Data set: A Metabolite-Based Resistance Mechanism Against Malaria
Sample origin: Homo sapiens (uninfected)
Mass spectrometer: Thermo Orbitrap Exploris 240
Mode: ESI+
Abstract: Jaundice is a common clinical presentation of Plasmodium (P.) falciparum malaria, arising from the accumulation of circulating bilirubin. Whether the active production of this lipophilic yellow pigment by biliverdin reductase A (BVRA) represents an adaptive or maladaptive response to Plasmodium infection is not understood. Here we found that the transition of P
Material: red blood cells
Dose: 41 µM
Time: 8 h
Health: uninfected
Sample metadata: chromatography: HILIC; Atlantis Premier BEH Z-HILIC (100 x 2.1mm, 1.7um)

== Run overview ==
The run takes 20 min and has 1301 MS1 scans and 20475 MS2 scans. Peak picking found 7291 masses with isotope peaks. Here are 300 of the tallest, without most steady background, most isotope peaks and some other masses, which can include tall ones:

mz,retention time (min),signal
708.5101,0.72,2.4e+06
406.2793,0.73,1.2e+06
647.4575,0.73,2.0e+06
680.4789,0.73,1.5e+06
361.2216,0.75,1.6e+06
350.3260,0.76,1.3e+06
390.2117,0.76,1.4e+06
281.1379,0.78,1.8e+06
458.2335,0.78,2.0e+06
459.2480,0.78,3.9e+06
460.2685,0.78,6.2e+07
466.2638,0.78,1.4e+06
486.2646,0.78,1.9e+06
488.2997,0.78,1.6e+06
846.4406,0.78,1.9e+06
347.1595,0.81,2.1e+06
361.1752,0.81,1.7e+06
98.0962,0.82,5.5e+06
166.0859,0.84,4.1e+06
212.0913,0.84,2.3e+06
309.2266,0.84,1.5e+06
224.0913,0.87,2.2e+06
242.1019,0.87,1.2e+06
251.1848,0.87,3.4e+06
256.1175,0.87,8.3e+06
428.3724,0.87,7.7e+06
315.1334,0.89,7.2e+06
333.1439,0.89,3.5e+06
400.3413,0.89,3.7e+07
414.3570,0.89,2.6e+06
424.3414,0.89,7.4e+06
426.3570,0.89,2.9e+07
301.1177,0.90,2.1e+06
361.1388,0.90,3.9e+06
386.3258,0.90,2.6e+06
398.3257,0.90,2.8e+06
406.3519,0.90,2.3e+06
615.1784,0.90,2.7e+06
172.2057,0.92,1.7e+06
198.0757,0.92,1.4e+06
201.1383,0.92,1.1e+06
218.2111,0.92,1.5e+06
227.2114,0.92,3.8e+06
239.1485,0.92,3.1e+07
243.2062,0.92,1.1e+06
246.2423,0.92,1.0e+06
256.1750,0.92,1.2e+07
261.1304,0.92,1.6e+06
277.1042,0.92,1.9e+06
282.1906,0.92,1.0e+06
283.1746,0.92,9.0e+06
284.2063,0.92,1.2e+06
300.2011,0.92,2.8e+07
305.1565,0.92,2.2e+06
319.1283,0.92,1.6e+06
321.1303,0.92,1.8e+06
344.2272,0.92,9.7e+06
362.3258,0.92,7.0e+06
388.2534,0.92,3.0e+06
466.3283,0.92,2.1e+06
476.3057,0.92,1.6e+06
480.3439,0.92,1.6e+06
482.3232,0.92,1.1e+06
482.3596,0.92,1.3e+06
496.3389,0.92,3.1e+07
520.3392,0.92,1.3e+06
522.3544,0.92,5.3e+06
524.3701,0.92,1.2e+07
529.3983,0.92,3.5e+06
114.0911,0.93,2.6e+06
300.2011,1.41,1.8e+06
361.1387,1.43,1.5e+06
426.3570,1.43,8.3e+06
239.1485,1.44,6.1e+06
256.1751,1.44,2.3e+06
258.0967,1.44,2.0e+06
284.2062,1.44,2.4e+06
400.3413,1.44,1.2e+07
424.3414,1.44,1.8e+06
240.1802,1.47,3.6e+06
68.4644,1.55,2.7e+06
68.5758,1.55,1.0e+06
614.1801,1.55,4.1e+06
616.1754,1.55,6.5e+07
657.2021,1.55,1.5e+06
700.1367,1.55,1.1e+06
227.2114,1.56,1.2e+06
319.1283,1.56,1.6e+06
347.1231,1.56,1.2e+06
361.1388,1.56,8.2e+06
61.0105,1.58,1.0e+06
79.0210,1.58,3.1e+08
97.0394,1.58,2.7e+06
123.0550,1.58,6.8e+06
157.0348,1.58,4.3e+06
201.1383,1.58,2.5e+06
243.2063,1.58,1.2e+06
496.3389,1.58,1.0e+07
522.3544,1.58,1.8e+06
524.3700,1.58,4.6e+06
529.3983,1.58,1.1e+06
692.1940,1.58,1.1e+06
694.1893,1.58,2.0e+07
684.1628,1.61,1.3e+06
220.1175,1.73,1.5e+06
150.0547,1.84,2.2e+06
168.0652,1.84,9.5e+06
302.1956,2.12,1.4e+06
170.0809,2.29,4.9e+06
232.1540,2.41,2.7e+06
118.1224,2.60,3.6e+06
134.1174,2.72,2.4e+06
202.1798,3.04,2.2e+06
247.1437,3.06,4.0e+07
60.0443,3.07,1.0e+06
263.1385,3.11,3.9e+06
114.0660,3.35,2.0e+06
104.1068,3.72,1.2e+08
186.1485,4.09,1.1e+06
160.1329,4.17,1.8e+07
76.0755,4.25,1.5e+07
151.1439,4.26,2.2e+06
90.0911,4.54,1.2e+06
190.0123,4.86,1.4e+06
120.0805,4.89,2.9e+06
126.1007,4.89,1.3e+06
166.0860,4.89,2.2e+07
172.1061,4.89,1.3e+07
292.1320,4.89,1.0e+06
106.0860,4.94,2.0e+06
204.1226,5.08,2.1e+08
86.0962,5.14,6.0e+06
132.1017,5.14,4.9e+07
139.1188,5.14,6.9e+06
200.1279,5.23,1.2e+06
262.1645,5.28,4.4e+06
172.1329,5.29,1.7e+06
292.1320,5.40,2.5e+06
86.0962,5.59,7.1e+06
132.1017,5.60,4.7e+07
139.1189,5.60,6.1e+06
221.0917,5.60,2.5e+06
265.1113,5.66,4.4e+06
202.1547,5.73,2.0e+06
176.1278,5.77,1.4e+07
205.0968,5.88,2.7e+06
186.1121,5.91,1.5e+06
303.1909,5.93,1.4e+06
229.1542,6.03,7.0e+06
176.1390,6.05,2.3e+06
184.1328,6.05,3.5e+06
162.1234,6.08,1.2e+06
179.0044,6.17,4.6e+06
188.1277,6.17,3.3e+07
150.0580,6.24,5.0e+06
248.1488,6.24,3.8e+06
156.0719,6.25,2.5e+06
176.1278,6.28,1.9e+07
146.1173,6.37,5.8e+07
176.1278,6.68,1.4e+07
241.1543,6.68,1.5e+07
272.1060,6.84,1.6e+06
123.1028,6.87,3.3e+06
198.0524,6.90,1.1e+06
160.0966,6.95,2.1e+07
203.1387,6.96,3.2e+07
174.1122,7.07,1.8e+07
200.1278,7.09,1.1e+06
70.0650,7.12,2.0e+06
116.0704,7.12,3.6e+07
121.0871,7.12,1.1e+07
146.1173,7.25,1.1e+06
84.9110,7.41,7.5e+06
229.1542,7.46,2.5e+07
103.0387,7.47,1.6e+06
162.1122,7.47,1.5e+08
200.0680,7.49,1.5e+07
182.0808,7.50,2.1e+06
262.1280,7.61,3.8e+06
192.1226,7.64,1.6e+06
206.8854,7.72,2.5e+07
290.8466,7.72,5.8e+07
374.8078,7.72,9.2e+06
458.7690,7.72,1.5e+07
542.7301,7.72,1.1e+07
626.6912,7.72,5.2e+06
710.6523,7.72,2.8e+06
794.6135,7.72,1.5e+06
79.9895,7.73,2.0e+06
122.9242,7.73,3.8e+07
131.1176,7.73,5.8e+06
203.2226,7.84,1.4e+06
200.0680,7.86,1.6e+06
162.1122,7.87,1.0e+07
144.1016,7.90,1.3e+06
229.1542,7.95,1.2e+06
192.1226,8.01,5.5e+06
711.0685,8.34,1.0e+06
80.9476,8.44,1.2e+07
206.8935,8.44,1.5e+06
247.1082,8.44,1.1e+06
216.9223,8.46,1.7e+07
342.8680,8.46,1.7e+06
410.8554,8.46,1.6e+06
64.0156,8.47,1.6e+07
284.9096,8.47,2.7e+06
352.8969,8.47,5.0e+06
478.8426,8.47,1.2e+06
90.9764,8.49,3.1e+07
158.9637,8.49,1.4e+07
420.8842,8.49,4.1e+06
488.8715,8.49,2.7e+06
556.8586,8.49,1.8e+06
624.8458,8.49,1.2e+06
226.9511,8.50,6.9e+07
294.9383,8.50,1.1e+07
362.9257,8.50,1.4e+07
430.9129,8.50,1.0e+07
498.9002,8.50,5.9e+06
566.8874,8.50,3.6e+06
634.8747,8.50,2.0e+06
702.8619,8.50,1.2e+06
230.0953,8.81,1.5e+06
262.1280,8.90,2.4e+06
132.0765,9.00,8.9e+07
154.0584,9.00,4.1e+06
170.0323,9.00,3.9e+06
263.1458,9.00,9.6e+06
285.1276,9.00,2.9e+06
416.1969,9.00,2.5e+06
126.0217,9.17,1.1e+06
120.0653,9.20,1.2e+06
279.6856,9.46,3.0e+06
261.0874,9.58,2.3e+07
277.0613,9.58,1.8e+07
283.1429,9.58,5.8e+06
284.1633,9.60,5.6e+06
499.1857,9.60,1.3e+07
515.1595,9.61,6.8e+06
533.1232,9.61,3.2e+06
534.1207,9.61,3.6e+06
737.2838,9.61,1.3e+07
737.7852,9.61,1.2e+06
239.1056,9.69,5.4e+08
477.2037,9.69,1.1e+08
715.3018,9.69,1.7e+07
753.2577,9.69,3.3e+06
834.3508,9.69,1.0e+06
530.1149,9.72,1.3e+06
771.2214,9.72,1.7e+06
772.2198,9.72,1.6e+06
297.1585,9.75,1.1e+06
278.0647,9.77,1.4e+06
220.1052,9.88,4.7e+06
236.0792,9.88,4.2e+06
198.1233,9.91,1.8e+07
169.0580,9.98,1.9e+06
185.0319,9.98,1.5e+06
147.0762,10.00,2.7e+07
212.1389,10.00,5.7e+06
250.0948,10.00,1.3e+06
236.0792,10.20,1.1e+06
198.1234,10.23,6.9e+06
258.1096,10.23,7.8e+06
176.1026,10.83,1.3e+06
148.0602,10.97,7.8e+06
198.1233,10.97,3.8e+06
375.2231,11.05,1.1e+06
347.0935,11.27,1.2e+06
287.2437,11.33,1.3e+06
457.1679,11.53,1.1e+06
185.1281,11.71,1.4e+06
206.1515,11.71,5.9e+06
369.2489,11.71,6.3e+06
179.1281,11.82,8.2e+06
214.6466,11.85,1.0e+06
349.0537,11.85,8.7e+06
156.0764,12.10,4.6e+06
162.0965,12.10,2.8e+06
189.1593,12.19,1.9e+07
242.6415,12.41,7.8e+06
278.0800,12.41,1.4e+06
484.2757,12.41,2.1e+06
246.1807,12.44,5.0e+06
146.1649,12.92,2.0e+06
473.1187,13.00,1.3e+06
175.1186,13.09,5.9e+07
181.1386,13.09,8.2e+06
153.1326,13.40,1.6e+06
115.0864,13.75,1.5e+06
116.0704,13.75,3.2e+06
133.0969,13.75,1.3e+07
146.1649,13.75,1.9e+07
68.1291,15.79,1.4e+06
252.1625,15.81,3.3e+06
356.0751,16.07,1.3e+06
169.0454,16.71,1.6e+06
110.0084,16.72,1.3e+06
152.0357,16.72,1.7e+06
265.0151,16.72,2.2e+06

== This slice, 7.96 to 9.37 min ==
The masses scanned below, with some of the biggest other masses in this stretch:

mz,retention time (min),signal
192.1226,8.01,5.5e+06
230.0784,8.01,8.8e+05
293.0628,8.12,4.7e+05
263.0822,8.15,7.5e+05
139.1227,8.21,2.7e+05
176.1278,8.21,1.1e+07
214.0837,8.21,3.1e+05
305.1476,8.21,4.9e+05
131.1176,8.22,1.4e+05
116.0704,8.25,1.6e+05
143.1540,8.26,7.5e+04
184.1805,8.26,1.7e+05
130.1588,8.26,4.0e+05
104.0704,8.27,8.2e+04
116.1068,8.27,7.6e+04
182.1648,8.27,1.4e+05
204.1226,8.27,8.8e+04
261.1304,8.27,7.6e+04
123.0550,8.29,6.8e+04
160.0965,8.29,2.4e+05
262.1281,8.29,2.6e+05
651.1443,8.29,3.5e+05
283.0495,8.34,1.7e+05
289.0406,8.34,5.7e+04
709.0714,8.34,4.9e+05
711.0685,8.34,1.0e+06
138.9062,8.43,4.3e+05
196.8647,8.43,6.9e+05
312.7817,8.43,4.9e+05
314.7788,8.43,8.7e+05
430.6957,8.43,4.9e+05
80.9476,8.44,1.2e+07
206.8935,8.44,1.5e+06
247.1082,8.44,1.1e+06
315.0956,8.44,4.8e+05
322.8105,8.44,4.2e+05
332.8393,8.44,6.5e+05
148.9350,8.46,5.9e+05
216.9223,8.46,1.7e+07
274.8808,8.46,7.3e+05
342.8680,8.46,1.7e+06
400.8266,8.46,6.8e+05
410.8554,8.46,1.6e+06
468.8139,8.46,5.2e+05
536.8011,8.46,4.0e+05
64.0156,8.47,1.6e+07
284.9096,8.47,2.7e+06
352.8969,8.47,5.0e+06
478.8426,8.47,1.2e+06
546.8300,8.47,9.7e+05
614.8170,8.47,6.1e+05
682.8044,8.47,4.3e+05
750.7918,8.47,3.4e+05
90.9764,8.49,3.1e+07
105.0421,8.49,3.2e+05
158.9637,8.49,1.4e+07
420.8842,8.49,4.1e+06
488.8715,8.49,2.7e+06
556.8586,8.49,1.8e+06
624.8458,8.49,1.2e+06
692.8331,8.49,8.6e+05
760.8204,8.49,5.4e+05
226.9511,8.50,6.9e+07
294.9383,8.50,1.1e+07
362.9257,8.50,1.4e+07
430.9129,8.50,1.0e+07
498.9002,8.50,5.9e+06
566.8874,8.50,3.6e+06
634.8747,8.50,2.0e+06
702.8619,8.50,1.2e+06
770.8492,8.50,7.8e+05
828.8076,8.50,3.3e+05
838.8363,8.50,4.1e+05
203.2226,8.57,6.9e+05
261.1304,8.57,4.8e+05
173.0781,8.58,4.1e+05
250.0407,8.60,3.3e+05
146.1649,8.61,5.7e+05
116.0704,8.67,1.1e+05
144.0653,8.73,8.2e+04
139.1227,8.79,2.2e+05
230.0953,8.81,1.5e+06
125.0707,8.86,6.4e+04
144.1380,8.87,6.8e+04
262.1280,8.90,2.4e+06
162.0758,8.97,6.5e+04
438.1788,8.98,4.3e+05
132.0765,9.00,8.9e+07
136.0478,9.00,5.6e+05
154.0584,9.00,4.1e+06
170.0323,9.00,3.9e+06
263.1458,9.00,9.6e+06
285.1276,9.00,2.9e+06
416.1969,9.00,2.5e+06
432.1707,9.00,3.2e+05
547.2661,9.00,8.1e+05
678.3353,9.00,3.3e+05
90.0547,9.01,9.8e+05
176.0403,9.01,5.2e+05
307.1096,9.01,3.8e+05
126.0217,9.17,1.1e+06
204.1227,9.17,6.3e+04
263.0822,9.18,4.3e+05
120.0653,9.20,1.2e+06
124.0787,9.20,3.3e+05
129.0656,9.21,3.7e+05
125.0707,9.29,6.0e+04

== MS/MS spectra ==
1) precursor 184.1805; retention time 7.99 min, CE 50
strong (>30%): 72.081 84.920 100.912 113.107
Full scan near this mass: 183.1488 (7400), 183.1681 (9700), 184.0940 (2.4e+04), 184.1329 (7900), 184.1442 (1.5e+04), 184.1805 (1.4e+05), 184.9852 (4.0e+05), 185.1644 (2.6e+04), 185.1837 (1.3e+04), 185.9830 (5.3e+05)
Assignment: Likely formula C10H21N3 ([M+H]+, ion C10H22N3+). Estimated probability 0.77.
Peak formulas, by exact mass: 113.107 = C6H13N2+ (loss of C4H9N); 72.081 = C4H10N+

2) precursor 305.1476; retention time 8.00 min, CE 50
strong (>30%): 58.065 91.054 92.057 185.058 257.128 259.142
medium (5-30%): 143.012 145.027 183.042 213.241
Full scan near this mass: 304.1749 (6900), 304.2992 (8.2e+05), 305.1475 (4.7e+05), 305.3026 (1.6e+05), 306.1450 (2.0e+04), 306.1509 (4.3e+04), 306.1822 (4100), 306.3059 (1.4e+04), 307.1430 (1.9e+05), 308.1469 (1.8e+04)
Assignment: Precursor loses CH2O2 to 259.142. No confident formula. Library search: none.

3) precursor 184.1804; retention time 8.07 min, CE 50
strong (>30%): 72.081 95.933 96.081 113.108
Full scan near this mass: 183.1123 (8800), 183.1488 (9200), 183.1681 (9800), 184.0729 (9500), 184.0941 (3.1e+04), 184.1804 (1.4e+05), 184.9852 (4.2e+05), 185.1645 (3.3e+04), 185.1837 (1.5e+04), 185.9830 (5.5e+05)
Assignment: Likely formula C10H21N3 ([M+H]+, ion C10H22N3+). Estimated probability 0.72.
Candidates for C10H21N3 [M+H]+, with the chance of each: N'-(3,4,5,6-tetrahydro-2H-azepin-7-yl)butane-1,4-diamine, NCCCCNC1=NCCCCC1 0.12; something else 0.88
Peak formulas, by exact mass: 113.108 = C6H13N2+ (loss of C4H9N); 96.081 = C6H10N+ (loss of C4H12N2); 72.081 = C4H10N+

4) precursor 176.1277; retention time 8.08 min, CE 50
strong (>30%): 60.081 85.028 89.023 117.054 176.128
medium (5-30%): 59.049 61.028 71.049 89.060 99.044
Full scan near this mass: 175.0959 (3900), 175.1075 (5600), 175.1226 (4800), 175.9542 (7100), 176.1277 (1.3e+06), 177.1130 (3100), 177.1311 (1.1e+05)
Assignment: The ion is C8H18NO3+. Estimated probability 1.00.
Peak formulas, by exact mass: 176.128 = C8H18NO3+ precursor; 117.054 = C5H9O3+ (loss of C3H9N); 99.044 = C5H7O2+; 89.060 = C4H9O2+ (loss of C4H9NO); 89.023 = C3H5O3+ (loss of C5H13N); 85.028 = C4H5O2+; 71.049 = C4H7O+; 61.028 = C2H5O2+; 60.081 = C3H10N+; 59.049 = C3H7O+

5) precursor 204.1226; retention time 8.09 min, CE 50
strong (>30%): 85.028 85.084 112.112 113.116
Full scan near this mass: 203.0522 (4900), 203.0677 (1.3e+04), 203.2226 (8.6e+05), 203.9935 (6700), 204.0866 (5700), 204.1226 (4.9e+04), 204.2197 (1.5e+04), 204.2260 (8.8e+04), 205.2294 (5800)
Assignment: The ion is C9H18NO4+. Estimated probability 0.96.
Peak formulas, by exact mass: 112.112 = C7H14N+ (loss of C2H4O4); 85.028 = C4H5O2+

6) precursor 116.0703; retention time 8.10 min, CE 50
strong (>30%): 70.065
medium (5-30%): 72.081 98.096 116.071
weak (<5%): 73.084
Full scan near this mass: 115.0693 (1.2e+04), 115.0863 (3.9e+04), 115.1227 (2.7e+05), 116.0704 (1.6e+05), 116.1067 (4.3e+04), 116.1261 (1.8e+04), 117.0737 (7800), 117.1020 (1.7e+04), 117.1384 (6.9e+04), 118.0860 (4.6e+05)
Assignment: [M+H]+ of C5H9NO2: Proline, O=C(O)C1CCCN1. Estimated probability 0.96. Class: Carboxylic acids and derivatives.
Candidates for C5H9NO2 [M+H]+, with the chance of each: Proline, O=C(O)C1CCCN1 0.96; something else 0.04
Peak formulas, by exact mass: 116.071 = C5H10NO2+ precursor; 72.081 = C4H10N+ (loss of CO2); 70.065 = C4H8N+ pyrrolinium (proline/pyrrolidine immonium)

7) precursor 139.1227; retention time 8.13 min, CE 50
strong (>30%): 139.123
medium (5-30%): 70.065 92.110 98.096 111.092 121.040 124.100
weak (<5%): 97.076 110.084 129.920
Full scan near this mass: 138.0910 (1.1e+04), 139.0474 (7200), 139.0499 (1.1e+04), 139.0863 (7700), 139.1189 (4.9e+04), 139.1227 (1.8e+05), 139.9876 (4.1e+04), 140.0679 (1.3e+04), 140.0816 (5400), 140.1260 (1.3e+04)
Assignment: The ion is C8H15N2+. Estimated probability 1.00.
Peak formulas, by exact mass: 139.123 = C8H15N2+ precursor; 111.092 = C6H11N2+ (loss of C2H4); 98.096 = C6H12N+ (loss of C2H3N); 97.076 = C5H9N2+ (loss of C3H6); 70.065 = C4H8N+ (loss of C4H7N)

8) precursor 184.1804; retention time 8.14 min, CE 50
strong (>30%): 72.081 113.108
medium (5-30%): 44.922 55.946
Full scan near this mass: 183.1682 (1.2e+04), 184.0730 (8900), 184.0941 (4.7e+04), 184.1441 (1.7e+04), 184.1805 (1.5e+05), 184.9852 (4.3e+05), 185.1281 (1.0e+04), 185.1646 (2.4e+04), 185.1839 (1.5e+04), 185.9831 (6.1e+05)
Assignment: Likely formula C10H21N3 ([M+H]+, ion C10H22N3+). Estimated probability 0.78.
Peak formulas, by exact mass: 113.108 = C6H13N2+ (loss of C4H9N); 72.081 = C4H10N+

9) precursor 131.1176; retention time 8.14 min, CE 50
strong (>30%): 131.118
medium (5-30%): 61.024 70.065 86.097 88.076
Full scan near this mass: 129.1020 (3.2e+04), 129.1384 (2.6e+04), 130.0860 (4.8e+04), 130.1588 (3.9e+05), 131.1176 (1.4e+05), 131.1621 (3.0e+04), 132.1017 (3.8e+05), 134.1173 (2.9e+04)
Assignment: [M+H]+ of C6H14N2O; best candidate, uncertain: 1-Piperazineethanol, OCCN1CCNCC1. Estimated probability 0.52.
Candidates for C6H14N2O [M+H]+, with the chance of each: 1-Piperazineethanol, OCCN1CCNCC1 0.52; something else 0.48
Peak formulas, by exact mass: 131.118 = C6H15N2O+ precursor; 88.076 = C4H10NO+ (loss of C2H5N); 86.097 = C5H12N+ (loss of CH3NO); 70.065 = C4H8N+ (loss of C2H7NO)

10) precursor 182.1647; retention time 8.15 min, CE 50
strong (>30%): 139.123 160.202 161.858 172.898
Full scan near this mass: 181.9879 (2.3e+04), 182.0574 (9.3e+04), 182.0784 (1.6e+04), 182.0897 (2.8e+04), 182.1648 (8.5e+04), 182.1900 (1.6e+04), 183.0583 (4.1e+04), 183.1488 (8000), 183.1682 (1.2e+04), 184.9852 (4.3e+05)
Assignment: The ion is C10H20N3+. This scan alone may not settle the call. Much of the strong signal is not assigned to this ion. The spectrum may be mixed.

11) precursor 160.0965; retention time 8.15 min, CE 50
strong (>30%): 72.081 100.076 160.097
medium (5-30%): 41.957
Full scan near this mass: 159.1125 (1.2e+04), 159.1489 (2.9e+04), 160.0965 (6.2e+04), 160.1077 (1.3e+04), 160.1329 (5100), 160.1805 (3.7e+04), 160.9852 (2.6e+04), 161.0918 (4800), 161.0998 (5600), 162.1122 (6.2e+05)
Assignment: Likely formula C7H13NO3 ([M+H]+, ion C7H14NO3+). Estimated probability 0.72.
Peak formulas, by exact mass: 160.097 = C7H14NO3+ precursor; 100.076 = C5H10NO+ (loss of C2H4O2); 72.081 = C4H10N+ (loss of C3H4O3)

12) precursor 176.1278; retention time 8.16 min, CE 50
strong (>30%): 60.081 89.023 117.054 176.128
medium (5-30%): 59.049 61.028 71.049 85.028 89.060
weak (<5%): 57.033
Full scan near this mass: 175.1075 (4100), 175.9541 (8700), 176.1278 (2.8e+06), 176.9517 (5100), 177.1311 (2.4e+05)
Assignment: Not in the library, but it fragments like Carnitine (C[N+](C)(C)CC(O)CC(=O)[O-]) offset by +14.0157 = +CH2. Likely C8H17NO3, observed as [M+H]+. The scaffold is a hypothesis.
Peak formulas, by exact mass: 176.128 = C8H18NO3+ precursor; 117.054 = C5H9O3+ (loss of C3H9N); 85.028 = C4H5O2+; 71.049 = C4H7O+; 61.028 = C2H5O2+; 60.081 = C3H10N+; 57.033 = C3H5O+

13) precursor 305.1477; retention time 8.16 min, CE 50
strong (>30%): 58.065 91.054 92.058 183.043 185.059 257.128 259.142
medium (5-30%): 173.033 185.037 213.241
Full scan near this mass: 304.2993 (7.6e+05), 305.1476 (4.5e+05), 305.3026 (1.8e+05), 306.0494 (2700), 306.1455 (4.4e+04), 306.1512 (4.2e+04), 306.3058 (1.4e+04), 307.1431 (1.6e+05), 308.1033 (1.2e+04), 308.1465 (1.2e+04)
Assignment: Precursor loses CH2O2 to 259.142. No confident formula. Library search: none.

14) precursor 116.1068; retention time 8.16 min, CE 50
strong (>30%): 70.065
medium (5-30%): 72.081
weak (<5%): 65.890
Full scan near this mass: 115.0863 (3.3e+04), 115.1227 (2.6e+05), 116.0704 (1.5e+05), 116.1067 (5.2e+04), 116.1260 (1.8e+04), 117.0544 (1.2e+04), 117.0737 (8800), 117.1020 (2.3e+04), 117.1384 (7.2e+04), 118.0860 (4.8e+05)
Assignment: The ion is C6H14NO+. Estimated probability 1.00.
Peak formulas, by exact mass: 72.081 = C4H10N+ (loss of C2H4O); 70.065 = C4H8N+ (loss of C2H6O)

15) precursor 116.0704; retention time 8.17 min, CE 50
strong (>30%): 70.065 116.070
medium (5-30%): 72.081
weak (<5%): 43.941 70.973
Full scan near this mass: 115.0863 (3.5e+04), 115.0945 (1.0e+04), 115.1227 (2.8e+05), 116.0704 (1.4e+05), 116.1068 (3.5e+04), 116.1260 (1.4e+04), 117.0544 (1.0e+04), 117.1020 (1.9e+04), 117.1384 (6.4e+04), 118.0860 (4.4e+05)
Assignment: Likely formula C5H9NO2 ([M+H]+, ion C5H10NO2+). Estimated probability 0.83.
Candidates for C5H9NO2 [M+H]+, with the chance of each: Proline, O=C(O)C1CCCN1 0.37; 3-amino-4,4-dimethyloxetan-2-one, CC1(C)OC(=O)C1N 0.03; something else 0.60
Peak formulas, by exact mass: 116.070 = C5H10NO2+ precursor; 72.081 = C4H10N+ (loss of CO2); 70.065 = C4H8N+ (loss of CH2O2)

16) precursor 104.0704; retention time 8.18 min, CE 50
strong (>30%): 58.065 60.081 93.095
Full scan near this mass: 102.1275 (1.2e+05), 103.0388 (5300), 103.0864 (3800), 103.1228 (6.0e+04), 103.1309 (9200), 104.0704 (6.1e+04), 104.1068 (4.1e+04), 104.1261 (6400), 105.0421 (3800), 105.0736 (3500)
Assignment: Likely formula C4H9NO2 ([M+H]+, ion C4H10NO2+). Estimated probability 0.76.
Peak formulas, by exact mass: 60.081 = C3H10N+ (loss of CO2); 58.065 = C3H8N+ (loss of CH2O2)

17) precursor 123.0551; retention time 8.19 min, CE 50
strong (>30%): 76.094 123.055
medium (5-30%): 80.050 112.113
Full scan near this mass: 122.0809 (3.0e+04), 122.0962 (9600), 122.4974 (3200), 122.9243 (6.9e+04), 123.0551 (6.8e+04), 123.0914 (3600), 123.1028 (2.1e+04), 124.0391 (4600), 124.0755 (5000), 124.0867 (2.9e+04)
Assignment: Ion formula probably C6H7N2O+. The spectrum may be mixed.

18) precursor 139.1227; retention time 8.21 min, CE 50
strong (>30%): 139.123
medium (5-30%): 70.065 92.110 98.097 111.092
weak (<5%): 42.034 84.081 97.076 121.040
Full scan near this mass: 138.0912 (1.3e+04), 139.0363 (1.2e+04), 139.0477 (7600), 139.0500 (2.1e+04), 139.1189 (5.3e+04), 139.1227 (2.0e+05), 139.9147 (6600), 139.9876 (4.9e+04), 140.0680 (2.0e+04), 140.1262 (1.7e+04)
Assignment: The ion is C8H15N2+. Estimated probability 1.00.
Peak formulas, by exact mass: 139.123 = C8H15N2+ precursor; 111.092 = C6H11N2+ (loss of C2H4); 98.097 = C6H12N+ (loss of C2H3N); 97.076 = C5H9N2+ (loss of C3H6); 84.081 = C5H10N+ (loss of C3H5N); 70.065 = C4H8N+ (loss of C4H7N); 42.034 = C2H4N+ (loss of C6H11N)

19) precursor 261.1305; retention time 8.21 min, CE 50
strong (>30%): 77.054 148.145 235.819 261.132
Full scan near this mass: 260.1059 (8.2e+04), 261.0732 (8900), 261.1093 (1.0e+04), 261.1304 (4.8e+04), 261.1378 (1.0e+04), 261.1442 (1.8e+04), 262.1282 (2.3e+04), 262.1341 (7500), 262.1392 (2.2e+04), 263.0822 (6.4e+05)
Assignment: Ion formula probably C10H22NaO6+. This ion alone may not settle the call. The spectrum may be mixed.

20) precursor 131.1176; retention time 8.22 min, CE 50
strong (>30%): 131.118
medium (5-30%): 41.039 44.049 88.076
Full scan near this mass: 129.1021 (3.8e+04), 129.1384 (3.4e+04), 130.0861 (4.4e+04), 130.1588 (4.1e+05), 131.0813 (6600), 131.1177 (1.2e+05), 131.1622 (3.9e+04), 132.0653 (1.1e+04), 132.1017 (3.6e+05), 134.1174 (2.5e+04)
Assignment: Likely formula C6H14N2O ([M+H]+, ion C6H15N2O+). Estimated probability 0.80.
Peak formulas, by exact mass: 131.118 = C6H15N2O+ precursor; 88.076 = C4H10NO+ (loss of C2H5N); 44.049 = C2H6N+ (loss of C4H9NO); 41.039 = C3H5+ (loss of C3H10N2O)

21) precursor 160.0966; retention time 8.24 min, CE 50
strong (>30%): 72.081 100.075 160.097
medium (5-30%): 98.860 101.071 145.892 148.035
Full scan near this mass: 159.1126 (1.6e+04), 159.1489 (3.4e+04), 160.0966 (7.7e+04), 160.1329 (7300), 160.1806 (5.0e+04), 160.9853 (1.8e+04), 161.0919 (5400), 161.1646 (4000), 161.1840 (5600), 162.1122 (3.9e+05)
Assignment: The ion is C7H14NO3+. Estimated probability 0.98.
Peak formulas, by exact mass: 160.097 = C7H14NO3+ precursor; 100.075 = C5H10NO+ (loss of C2H4O2); 72.081 = C4H10N+ (loss of C3H4O3)

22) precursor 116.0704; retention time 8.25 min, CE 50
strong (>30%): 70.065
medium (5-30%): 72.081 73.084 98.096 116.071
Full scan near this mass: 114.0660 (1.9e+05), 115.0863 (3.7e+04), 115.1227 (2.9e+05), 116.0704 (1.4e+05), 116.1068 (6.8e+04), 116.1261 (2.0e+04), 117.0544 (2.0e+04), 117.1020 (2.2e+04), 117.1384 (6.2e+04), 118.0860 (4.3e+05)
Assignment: [M+H]+ of C5H9NO2: Proline, O=C(O)C1CCCN1. Estimated probability 0.95.
Candidates for C5H9NO2 [M+H]+, with the chance of each: Proline, O=C(O)C1CCCN1 0.95; something else 0.05
Peak formulas, by exact mass: 116.071 = C5H10NO2+ precursor; 72.081 = C4H10N+ (loss of CO2); 70.065 = C4H8N+ pyrrolinium (proline/pyrrolidine immonium)

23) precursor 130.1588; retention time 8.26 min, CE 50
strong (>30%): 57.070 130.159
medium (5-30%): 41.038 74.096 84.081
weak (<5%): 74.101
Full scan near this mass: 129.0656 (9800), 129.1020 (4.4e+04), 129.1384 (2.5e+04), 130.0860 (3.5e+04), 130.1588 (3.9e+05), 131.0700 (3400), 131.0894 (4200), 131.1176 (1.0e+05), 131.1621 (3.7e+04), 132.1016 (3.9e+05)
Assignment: The ion is C8H20N+. Estimated probability 1.00.
Peak formulas, by exact mass: 130.159 = C8H20N+ precursor; 74.096 = C4H12N+ (loss of C4H8); 57.070 = C4H9+ (loss of C4H11N); 41.038 = C3H5+

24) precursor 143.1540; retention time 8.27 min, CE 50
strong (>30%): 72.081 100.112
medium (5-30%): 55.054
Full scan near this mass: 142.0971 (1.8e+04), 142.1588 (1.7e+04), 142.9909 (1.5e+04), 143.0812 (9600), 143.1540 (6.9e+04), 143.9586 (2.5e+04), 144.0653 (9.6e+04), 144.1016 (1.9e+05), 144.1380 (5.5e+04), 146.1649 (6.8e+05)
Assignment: The ion is C8H19N2+. Estimated probability 1.00.
Peak formulas, by exact mass: 100.112 = C6H14N+ (loss of C2H5N); 72.081 = C4H10N+ (loss of C4H9N); 55.054 = C4H7+ (loss of C4H12N2)

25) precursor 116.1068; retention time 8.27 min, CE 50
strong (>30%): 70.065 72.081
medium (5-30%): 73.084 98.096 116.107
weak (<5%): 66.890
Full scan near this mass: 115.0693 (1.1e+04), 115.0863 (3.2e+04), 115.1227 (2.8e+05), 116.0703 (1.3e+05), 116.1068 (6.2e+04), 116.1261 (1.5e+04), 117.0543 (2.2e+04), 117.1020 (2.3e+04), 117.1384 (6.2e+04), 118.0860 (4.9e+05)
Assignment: The ion is C6H14NO+. Estimated probability 1.00.
Peak formulas, by exact mass: 116.107 = C6H14NO+ precursor; 98.096 = C6H12N+ (loss of H2O); 72.081 = C4H10N+ (loss of C2H4O); 70.065 = C4H8N+ (loss of C2H6O)

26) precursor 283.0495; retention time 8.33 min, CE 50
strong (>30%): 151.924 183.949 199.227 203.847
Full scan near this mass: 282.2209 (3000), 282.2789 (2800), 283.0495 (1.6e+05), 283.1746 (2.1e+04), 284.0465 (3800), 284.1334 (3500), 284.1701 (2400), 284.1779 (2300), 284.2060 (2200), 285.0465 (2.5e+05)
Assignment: Likely inorganic or metal-containing ion. Estimated probability 0.65.

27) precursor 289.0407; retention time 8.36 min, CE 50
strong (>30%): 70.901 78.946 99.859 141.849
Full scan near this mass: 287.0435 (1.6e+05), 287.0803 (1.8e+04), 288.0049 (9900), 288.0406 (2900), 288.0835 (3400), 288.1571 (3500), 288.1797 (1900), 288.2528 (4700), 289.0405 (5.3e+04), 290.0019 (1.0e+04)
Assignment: Likely inorganic or metal-containing ion. Estimated probability 0.65.

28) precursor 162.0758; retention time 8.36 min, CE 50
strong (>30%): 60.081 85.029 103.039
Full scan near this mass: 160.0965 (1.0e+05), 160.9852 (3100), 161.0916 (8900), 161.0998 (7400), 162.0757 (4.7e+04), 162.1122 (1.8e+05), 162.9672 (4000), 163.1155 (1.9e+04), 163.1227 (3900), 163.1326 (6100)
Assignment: The ion is C6H12NO4+. Estimated probability 1.00.
Candidates for C6H11NO4 [M+H]+, with the chance of each: 3-aminoadipic acid, NC(CCC(=O)O)CC(=O)O 0.05; Aminoadipate, NC(CCCC(=O)O)C(=O)O 0.04; 6-amino-4-hydroxy-6-oxohexanoic acid, NC(=O)CC(O)CCC(=O)O 0.04; something else 0.87
Peak formulas, by exact mass: 103.039 = C4H7O3+ (loss of C2H5NO); 85.029 = C4H5O2+ (loss of C2H7NO2); 60.081 = C3H10N+

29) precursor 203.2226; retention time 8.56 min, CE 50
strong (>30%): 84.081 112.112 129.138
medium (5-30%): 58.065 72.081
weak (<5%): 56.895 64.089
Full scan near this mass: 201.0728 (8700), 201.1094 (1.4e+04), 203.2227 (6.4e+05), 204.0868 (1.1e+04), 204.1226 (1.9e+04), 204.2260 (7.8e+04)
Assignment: Putatively Spermine (C10H26N4, [M+H]+): NCCCNCCCCNCCCN.
Peak formulas, by exact mass: 129.138 = C7H17N2+ from *CCCCNCCCN; 84.081 = C5H10N+; 72.081 = C4H10N+; 58.065 = C3H8N+

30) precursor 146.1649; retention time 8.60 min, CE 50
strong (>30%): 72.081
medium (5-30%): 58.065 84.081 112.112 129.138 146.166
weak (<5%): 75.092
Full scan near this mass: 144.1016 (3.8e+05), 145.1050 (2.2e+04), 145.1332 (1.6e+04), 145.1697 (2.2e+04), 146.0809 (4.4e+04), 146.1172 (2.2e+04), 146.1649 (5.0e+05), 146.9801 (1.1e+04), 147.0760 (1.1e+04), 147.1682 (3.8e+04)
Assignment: Level 2: spermidine | C7H19N3 | [M+H]+ | NCCCCNCCCN Regioisomers cannot be ruled out by MS2.
Peak formulas, by exact mass: 146.166 = C7H20N3+ precursor; 129.138 = C7H17N2+ (loss of NH3); 75.092 = C3H11N2+ (loss of C4H9N); 72.081 = C4H10N+ from *CCCCN; 58.065 = C3H8N+ (loss of C4H12N2)

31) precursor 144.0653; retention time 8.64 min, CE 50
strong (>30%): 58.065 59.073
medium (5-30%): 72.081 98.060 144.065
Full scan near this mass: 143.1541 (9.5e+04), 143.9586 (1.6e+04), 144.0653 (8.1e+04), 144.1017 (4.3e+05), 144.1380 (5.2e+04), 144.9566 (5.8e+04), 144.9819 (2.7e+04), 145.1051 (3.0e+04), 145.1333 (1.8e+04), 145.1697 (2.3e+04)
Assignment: The ion is C6H10NO3+. Estimated probability 0.94.
Peak formulas, by exact mass: 144.065 = C6H10NO3+ precursor; 98.060 = C5H8NO+ (loss of CH2O2); 72.081 = C4H10N+ (loss of C2O3); 58.065 = C3H8N+ (loss of C3H2O3)

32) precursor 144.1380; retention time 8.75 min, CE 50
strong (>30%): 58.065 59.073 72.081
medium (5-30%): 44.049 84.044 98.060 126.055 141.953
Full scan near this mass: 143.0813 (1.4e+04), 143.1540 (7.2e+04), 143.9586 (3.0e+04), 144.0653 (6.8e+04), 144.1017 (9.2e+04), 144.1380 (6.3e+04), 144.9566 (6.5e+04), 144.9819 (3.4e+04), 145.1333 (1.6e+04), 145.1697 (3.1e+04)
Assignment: The ion is C8H18NO+. Estimated probability 1.00.
Candidates for C8H18NO [M]+, with the chance of each: Butyro-betaine, CCCC(=O)C[N+](C)(C)C 0.07; CC(=O)C(C)C[N+](C)(C)C (in silico) 0.03; CCC(=O)C(C)[N+](C)(C)C (in silico) 0.03; something else 0.87
Peak formulas, by exact mass: 72.081 = C4H10N+ (loss of C4H8O); 58.065 = C3H8N+ (loss of C5H10O); 44.049 = C2H6N+

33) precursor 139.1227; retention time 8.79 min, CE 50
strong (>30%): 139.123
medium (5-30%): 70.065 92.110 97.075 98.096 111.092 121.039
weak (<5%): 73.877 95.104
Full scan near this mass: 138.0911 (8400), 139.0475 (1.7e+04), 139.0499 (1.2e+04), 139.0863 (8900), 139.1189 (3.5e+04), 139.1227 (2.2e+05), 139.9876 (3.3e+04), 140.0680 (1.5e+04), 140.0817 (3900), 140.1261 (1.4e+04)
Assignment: The ion is C8H15N2+. Estimated probability 0.99.
Peak formulas, by exact mass: 139.123 = C8H15N2+ precursor; 111.092 = C6H11N2+ (loss of C2H4); 98.096 = C6H12N+ (loss of C2H3N); 97.075 = C5H9N2+ (loss of C3H6); 70.065 = C4H8N+ (loss of C4H7N)

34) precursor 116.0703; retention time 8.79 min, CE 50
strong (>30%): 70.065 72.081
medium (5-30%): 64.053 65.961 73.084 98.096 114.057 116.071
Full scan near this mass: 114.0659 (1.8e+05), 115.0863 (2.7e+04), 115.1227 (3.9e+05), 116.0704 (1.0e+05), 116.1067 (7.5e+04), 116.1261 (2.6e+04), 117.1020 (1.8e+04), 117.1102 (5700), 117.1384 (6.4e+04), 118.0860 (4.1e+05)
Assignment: The ion is C5H10NO2+. Estimated probability 1.00. Class: Carboxylic acids and derivatives. May be an in-source fragment.
Peak formulas, by exact mass: 116.071 = C5H10NO2+ precursor; 72.081 = C4H10N+ (loss of CO2); 70.065 = C4H8N+ (loss of CH2O2)

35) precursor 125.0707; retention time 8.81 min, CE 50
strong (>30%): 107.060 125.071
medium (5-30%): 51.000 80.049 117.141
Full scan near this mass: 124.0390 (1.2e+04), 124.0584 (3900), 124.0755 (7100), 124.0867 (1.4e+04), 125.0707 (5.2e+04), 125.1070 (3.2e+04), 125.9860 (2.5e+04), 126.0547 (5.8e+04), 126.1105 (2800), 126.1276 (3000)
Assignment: Likely formula C6H8N2O ([M+H]+, ion C6H9N2O+). Estimated probability 0.92.
Candidates for C6H8N2O [M+H]+, with the chance of each: 4-aminopyridine-3-methanol, Nc1ccncc1CO 0.07; N#CC1=C(N)CCC1O (in silico) 0.04; 1,2,3,4-tetrahydrocyclopenta[c]pyrazol-4-ol, OC1C=CC2=C1CNN2 0.03; something else 0.86
Peak formulas, by exact mass: 125.071 = C6H9N2O+ precursor; 107.060 = C6H7N2+ (loss of H2O); 80.049 = C5H6N+ (loss of CH3NO)

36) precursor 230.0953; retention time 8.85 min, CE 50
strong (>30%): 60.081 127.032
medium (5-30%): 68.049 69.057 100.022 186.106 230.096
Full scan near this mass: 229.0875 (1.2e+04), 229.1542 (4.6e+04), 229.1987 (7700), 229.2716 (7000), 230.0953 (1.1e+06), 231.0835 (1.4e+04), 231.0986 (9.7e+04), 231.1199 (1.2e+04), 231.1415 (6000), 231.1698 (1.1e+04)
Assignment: C9H15N3O2S, seen as [M+H]+. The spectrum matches Ergothioneine, C[N+](C)(C)C(Cc1c[nH]c(=S)[nH]1)C(=O)[O-] (MSI level 2).
Peak formulas, by exact mass: 230.096 = C9H16N3O2S+ precursor; 186.106 = C8H16N3S+ (loss of CO2); 127.032 = C5H7N2S+; 100.022 = C4H6NS+; 68.049 = C4H6N+; 60.081 = C3H10N+ protonated trimethylamine

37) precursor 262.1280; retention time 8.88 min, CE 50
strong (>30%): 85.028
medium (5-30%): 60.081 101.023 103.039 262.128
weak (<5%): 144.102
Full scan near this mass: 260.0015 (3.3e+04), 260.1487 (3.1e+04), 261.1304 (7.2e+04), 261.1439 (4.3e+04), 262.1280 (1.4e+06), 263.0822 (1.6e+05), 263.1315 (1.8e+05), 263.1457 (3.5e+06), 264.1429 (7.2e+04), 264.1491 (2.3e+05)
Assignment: CAR 4:1;O2, C11H19NO6, [M+H]+ (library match).
Peak formulas, by exact mass: 262.128 = C11H20NO6+ precursor; 144.102 = C7H14NO2+; 103.039 = C4H7O3+; 101.023 = C4H5O3+; 85.028 = C4H5O2+; 60.081 = C3H10N+

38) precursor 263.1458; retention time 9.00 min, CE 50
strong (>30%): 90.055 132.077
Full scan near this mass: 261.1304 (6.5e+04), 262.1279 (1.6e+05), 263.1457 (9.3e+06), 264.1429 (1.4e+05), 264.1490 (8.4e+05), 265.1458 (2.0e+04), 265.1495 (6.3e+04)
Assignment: The ion is C8H19N6O4+. Estimated probability 1.00.
Peak formulas, by exact mass: 132.077 = C4H10N3O2+; 90.055 = C3H8NO2+

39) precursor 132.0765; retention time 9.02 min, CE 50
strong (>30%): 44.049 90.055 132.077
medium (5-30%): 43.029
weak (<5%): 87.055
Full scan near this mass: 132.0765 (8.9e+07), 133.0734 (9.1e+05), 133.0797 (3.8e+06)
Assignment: Level 2: Creatine | C4H9N3O2 | [M+H]+ | N=C(N)N(C)CC(=O)O Regioisomers cannot be ruled out by MS2.
Peak formulas, by exact mass: 132.077 = C4H10N3O2+ precursor; 90.055 = C3H8NO2+ (loss of CH2N2); 87.055 = C3H7N2O+ (loss of CH3NO); 44.049 = C2H6N+ (loss of C2H4N2O2)

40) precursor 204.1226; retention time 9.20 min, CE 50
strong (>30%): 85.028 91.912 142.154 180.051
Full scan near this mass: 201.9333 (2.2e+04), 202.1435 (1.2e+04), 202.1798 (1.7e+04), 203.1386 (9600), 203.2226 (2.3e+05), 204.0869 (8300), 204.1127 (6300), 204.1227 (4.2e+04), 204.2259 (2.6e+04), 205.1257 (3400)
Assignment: The ion is C9H18NO4+. Much of the strong signal is not assigned to this ion.

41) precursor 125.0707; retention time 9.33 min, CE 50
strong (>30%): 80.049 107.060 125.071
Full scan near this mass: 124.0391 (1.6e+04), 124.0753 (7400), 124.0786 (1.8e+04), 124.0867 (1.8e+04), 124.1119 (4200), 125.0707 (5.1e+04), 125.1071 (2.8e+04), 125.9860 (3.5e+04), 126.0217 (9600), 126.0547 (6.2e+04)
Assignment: Likely formula C6H8N2O ([M+H]+, ion C6H9N2O+). Estimated probability 0.96.
Candidates for C6H8N2O [M+H]+, with the chance of each: 2,4-diaminophenol, Nc1ccc(O)c(N)c1 0.15; 4-aminopyridine-3-methanol, Nc1ccncc1CO 0.03; something else 0.82
Peak formulas, by exact mass: 125.071 = C6H9N2O+ precursor; 107.060 = C6H7N2+ (loss of H2O); 80.049 = C5H6N+ (loss of CH3NO)

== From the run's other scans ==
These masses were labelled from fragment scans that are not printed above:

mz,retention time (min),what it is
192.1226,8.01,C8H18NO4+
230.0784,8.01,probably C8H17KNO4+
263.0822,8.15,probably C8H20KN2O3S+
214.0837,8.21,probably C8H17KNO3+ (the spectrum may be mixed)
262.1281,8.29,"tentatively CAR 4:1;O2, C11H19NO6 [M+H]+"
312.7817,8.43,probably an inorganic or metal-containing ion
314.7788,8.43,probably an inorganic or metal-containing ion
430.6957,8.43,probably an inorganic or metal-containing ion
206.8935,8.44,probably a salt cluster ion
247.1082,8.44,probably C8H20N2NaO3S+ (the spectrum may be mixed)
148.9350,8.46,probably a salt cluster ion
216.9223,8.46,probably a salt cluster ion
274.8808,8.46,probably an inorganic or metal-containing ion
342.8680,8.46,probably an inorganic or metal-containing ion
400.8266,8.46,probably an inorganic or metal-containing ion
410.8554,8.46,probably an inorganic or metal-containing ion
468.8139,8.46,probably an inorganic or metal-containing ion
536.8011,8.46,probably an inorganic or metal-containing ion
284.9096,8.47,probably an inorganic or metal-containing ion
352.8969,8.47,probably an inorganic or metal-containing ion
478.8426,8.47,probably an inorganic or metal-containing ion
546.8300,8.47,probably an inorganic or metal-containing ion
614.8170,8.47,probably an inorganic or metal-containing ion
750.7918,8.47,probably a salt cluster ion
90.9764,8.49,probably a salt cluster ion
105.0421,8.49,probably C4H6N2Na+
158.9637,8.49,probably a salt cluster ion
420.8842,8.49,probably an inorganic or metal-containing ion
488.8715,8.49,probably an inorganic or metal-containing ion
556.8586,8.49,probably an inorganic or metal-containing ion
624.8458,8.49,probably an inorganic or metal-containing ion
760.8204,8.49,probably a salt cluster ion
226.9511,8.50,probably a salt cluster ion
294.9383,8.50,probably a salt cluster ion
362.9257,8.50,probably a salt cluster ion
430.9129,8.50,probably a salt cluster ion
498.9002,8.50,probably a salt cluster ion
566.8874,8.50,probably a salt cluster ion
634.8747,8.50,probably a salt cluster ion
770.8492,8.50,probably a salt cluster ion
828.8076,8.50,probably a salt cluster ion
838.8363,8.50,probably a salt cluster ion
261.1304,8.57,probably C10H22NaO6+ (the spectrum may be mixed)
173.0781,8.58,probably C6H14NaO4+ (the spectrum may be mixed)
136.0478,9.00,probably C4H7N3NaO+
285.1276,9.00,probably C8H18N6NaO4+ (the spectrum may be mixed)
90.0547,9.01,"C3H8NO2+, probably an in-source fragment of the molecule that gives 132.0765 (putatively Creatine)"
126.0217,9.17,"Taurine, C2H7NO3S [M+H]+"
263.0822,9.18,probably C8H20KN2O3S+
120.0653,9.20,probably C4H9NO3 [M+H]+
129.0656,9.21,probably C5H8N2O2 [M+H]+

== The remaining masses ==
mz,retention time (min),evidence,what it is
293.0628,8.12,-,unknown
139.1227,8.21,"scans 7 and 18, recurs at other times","C8H15N2+ (perhaps background, or a peak's tail)"
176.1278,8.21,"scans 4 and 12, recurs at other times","probably C8H17NO3 [M+H]+ (perhaps background, or a peak's tail)"
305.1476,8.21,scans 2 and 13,unknown
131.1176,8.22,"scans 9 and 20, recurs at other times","tentatively 1-Piperazineethanol, C6H14N2O [M+H]+, usually a lab contaminant (perhaps background, or a peak's tail)"
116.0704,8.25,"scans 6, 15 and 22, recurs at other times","Proline, C5H9NO2 [M+H]+ (perhaps background, or a peak's tail)"
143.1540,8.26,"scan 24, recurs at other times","C8H19N2+ (perhaps background, or a peak's tail)"
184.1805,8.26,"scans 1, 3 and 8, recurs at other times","probably C10H21N3 [M+H]+ (perhaps background, or a peak's tail)"
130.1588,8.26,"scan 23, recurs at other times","C8H20N+ (perhaps background, or a peak's tail)"
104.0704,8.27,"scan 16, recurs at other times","probably C4H9NO2 [M+H]+ (perhaps background, or a peak's tail)"
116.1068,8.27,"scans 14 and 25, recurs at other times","C6H14NO+ (perhaps background, or a peak's tail)"
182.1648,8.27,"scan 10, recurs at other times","probably C10H20N3+ (the spectrum may be mixed) (perhaps background, or a peak's tail)"
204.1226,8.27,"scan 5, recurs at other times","C9H18NO4+ (perhaps background, or a peak's tail)"
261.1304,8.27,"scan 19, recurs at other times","tentatively C10H22NaO6+ (the spectrum may be mixed) (perhaps background, or a peak's tail)"
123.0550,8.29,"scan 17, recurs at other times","tentatively C6H7N2O+ (the spectrum may be mixed) (perhaps background, or a peak's tail)"
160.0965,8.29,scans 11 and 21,probably C7H13NO3 [M+H]+
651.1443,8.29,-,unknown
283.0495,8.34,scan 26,probably an inorganic or metal-containing ion
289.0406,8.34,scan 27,probably an inorganic or metal-containing ion
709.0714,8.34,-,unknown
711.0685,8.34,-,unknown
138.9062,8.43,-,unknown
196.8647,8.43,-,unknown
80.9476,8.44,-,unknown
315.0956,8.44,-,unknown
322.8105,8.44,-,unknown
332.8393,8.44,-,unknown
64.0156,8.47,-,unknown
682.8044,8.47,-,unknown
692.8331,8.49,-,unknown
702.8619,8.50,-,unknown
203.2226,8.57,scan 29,"putatively Spermine, C10H26N4 [M+H]+"
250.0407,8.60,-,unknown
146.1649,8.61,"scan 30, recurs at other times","putatively spermidine, C7H19N3 [M+H]+ (perhaps background, or a peak's tail)"
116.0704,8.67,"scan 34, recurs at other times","C5H10NO2+ (perhaps background, or a peak's tail)"
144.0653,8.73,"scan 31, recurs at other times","C6H10NO3+ (perhaps background, or a peak's tail)"
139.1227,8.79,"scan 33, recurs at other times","C8H15N2+ (perhaps background, or a peak's tail)"
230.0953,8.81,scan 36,"putatively Ergothioneine, C9H15N3O2S [M+H]+"
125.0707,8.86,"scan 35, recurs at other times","probably C6H8N2O [M+H]+ (perhaps background, or a peak's tail)"
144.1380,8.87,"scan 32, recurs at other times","C8H18NO+ (perhaps background, or a peak's tail)"
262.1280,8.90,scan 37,"putatively CAR 4:1;O2, C11H19NO6 [M+H]+"
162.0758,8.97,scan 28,C6H12NO4+
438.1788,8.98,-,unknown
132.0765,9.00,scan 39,"putatively Creatine, C4H9N3O2 [M+H]+"
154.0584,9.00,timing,probably [M+Na]+ of the molecule that gives 132.0765 (putatively Creatine)
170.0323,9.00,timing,probably [M+K]+ of the molecule that gives 132.0765 (putatively Creatine)
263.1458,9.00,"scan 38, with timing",probably [2M+H]+ of the molecule that gives 132.0765 (putatively Creatine)
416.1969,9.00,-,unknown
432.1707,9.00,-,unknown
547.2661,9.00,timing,probably [2M+Na]+ of the molecule that gives 285.1276 (C8H18N6O4)
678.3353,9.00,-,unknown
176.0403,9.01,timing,probably [M+2Na-H]+ of the molecule that gives 132.0765 (putatively Creatine)
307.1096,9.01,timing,probably [M+2Na-H]+ of the molecule that gives 285.1276 (C8H18N6O4)
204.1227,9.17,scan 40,probably C9H18NO4+ (the spectrum may be mixed)
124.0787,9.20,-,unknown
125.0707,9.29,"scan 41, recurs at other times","probably C6H8N2O [M+H]+ (perhaps background, or a peak's tail)"

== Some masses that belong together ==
- At 9.00 min, 6 masses probably come from one molecule, putatively Creatine (C4H9N3O2): 132.0765 [M+H]+, 154.0584 [M+Na]+, 170.0323 [M+K]+, 176.0403 [M+2Na-H]+, 263.1458 [2M+H]+ and 90.0547 fragment.
- At 9.00 min, 3 masses probably come from one molecule, C8H18N6O4: 285.1276 [M+Na]+, 307.1096 [M+2Na-H]+ and 547.2661 [2M+Na]+.